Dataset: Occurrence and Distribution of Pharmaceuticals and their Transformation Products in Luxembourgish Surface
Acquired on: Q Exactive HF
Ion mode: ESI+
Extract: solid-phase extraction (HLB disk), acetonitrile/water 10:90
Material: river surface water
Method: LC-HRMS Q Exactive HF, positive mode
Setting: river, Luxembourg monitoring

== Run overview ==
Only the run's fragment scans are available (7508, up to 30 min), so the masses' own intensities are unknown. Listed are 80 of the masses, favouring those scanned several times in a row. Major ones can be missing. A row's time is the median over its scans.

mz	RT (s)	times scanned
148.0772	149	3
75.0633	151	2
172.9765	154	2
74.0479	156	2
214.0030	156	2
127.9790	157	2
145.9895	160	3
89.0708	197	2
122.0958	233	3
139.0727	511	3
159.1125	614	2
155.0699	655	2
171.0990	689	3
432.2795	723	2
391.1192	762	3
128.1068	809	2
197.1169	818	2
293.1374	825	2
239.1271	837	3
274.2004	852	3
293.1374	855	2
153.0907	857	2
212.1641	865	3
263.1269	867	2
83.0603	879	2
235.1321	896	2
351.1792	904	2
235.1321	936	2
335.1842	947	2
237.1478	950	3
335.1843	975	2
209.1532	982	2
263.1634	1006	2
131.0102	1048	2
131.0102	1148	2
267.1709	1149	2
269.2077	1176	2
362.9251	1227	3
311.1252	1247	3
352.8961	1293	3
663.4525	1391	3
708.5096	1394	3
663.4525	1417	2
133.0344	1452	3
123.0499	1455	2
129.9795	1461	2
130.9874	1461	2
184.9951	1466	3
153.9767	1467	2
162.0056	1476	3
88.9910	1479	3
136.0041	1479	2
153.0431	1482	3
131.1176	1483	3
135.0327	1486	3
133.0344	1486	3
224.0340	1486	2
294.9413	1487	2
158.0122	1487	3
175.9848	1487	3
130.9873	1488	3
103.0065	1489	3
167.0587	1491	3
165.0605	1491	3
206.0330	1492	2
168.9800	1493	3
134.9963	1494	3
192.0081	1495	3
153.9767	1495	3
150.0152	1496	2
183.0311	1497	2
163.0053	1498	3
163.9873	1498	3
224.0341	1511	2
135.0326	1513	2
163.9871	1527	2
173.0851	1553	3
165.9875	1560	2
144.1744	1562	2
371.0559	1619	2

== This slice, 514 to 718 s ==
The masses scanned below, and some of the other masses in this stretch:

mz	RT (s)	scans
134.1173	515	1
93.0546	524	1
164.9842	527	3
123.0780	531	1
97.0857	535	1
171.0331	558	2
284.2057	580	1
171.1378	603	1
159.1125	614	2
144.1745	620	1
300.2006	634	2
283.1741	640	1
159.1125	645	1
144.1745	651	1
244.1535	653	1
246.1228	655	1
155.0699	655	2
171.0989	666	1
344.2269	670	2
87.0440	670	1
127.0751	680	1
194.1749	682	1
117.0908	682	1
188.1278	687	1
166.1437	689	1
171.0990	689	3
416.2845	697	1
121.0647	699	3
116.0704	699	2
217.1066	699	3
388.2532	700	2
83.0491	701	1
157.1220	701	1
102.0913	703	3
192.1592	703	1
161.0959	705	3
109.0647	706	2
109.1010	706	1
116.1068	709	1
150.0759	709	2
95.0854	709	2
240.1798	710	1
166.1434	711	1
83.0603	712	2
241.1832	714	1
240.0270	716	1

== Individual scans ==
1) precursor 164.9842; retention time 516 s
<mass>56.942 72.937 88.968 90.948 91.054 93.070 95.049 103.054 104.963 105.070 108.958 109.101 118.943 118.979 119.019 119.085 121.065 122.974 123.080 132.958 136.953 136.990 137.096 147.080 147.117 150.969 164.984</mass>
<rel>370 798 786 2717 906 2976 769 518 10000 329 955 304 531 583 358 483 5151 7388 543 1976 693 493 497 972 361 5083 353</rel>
Probably not a sample metabolite as such: iron adduct ion, FeC3H9O4+.

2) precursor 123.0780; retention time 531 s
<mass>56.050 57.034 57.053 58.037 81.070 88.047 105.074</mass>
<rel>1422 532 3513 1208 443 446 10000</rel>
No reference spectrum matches. No formula scored well. By mass alone: 57.034 C3H5O+, 56.050 C3H6N+.

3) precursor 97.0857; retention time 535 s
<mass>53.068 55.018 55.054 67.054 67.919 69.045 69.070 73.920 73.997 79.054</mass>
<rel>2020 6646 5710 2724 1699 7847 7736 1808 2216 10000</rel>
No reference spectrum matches. No formula scored well.

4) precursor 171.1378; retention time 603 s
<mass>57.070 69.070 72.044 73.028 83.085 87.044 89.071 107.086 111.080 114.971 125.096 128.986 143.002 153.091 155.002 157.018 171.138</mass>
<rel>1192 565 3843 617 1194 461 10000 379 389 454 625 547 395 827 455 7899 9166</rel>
Likely formula C10H18O2 ([M+H]+, ion C10H19O2+).

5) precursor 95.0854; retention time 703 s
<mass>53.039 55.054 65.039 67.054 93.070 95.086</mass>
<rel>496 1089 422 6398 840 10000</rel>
The ion is C7H11+.
Peak formulas, by exact mass: 95.086: C7H11+ precursor; 67.054: C5H7+; 65.039: C5H5+; 55.054: C4H7+; 53.039: C4H5+

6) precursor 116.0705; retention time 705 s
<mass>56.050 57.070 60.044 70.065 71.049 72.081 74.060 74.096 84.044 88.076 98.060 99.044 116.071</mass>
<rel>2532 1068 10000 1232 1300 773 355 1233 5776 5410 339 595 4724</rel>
The ion is C5H10NO2+.
Peak formulas, by exact mass: 116.071: C5H10NO2+ precursor; 99.044: C5H7O2+; 88.076: C4H10NO+; 84.044: C4H6NO+; 72.081: C4H10N+; 71.049: C4H7O+; 70.065: C4H8N+; 60.044: C2H6NO+; 57.070: C4H9+; 56.050: C3H6N+

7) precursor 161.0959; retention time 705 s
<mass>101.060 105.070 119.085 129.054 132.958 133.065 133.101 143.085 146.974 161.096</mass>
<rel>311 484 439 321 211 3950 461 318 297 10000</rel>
The ion is C11H13O+.
Peak formulas, by exact mass: 161.096: C11H13O+ precursor; 143.085: C11H11+; 133.101: C10H13+; 133.065: C9H9O+; 119.085: C9H11+; 105.070: C8H9+

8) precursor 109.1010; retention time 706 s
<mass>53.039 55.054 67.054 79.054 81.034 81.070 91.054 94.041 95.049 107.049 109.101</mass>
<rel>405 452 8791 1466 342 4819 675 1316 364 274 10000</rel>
The ion is C8H13+.
Peak formulas, by exact mass: 109.101: C8H13+ precursor; 81.070: C6H9+; 79.054: C6H7+; 67.054: C5H7+; 55.054: C4H7+; 53.039: C4H5+

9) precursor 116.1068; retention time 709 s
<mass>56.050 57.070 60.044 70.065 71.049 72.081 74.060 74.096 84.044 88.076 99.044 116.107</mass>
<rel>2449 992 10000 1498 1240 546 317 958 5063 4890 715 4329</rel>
The ion is C6H14NO+.
Peak formulas, by exact mass: 116.107: C6H14NO+ precursor; 88.076: C4H10NO+; 74.096: C4H12N+; 72.081: C4H10N+; 71.049: C4H7O+; 70.065: C4H8N+; 60.044: C2H6NO+; 57.070: C4H9+; 56.050: C3H6N+

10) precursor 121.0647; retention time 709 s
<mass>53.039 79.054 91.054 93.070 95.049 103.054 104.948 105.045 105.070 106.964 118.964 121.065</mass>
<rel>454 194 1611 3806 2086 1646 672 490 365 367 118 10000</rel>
The ion is C8H9O+.
Peak formulas, by exact mass: 121.065: C8H9O+ precursor; 103.054: C8H7+; 95.049: C6H7O+; 93.070: C7H9+; 91.054: C7H7+; 79.054: C6H7+; 53.039: C4H5+

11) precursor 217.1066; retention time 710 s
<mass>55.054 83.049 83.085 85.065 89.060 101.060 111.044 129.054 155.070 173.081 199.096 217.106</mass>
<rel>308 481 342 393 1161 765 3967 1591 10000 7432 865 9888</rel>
The ion is C10H17O5+.
Peak formulas, by exact mass: 217.106: C10H17O5+ precursor; 199.096: C10H15O4+; 173.081: C8H13O4+; 155.070: C8H11O3+; 129.054: C6H9O3+; 111.044: C6H7O2+; 101.060: C5H9O2+; 89.060: C4H9O2+; 83.049: C5H7O+

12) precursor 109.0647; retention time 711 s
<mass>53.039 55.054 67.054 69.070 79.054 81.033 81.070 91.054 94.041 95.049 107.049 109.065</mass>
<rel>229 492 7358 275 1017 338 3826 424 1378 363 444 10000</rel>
The ion is C7H9O+.
Peak formulas, by exact mass: 109.065: C7H9O+ precursor; 95.049: C6H7O+; 94.041: C6H6O+•; 91.054: C7H7+; 81.070: C6H9+; 81.033: C5H5O+; 79.054: C6H7+; 67.054: C5H7+; 55.054: C4H7+

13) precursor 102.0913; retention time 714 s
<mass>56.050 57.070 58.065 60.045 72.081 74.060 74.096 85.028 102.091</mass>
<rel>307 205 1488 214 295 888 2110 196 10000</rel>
The ion is C5H12NO+.
Peak formulas, by exact mass: 102.091: C5H12NO+ precursor; 74.096: C4H12N+; 74.060: C3H8NO+; 72.081: C4H10N+; 60.045: C2H6NO+; 58.065: C3H8N+; 57.070: C4H9+; 56.050: C3H6N+

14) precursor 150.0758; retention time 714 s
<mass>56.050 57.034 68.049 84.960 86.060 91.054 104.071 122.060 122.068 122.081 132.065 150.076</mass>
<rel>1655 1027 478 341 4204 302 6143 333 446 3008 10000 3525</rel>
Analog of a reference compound (CCNC(C(=O)O)C(C)O); mass difference +1.9793, +O -CH2. That gives C5H11NO4 ([M+H]+). The scaffold is a hypothesis.
Peak formulas, by exact mass: 150.076: C5H12NO4+ precursor; 132.065: C5H10NO3+; 104.071: C4H10NO2+; 86.060: C4H8NO+; 56.050: C3H6N+

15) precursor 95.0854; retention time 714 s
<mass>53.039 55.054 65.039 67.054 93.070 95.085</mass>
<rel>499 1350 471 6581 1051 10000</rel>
The ion is C7H11+.
Peak formulas, by exact mass: 95.085: C7H11+ precursor; 67.054: C5H7+; 65.039: C5H5+; 55.054: C4H7+; 53.039: C4H5+

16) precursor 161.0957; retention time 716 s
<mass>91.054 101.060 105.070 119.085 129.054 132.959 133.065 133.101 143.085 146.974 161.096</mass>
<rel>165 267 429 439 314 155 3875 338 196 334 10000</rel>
The ion is C11H13O+.
Peak formulas, by exact mass: 161.096: C11H13O+ precursor; 143.085: C11H11+; 133.101: C10H13+; 133.065: C9H9O+; 119.085: C9H11+; 105.070: C8H9+; 91.054: C7H7+

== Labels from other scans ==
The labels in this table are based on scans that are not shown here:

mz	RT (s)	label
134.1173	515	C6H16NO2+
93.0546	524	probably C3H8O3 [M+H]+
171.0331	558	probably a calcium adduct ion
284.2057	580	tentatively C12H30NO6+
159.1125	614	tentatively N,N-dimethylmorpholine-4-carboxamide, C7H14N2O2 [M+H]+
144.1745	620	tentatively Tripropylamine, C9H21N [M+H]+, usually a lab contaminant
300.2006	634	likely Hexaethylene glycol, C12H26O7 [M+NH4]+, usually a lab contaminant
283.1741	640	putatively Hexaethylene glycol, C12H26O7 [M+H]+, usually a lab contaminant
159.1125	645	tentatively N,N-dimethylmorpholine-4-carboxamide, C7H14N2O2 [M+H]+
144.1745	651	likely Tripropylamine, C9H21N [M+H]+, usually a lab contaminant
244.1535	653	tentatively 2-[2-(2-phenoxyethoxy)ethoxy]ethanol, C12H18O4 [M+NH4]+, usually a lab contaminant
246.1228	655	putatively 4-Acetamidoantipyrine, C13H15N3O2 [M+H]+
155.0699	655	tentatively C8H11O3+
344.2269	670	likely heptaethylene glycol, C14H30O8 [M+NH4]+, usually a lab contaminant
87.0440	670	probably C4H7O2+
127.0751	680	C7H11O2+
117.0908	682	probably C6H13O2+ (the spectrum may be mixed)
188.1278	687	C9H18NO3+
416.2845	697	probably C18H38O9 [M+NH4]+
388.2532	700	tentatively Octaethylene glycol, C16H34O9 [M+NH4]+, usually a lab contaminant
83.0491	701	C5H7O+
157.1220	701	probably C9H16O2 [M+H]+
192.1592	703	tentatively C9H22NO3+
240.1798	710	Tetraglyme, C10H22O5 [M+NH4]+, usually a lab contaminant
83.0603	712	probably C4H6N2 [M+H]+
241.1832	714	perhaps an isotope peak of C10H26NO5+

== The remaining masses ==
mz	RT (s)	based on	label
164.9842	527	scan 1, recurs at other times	probably an iron adduct ion (perhaps background, or a peak's tail)
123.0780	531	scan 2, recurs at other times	unlabelled (perhaps background, or a peak's tail)
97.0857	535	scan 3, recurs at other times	unlabelled (perhaps background, or a peak's tail)
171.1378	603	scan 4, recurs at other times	probably C10H18O2 [M+H]+ (perhaps background, or a peak's tail)
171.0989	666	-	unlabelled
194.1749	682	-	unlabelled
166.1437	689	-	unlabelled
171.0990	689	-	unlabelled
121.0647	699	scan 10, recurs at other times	C8H9O+ (perhaps background, or a peak's tail)
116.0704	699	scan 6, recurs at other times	C5H10NO2+ (perhaps background, or a peak's tail)
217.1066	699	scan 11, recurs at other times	C10H17O5+ (perhaps background, or a peak's tail)
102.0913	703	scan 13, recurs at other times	C5H12NO+ (perhaps background, or a peak's tail)
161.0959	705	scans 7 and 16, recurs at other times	C11H13O+ (perhaps background, or a peak's tail)
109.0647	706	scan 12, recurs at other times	C7H9O+ (perhaps background, or a peak's tail)
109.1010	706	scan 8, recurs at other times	C8H13+ (perhaps background, or a peak's tail)
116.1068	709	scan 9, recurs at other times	C6H14NO+ (perhaps background, or a peak's tail)
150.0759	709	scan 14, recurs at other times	probably C5H11NO4 [M+H]+ (perhaps background, or a peak's tail)
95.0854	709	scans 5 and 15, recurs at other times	C7H11+ (perhaps background, or a peak's tail)
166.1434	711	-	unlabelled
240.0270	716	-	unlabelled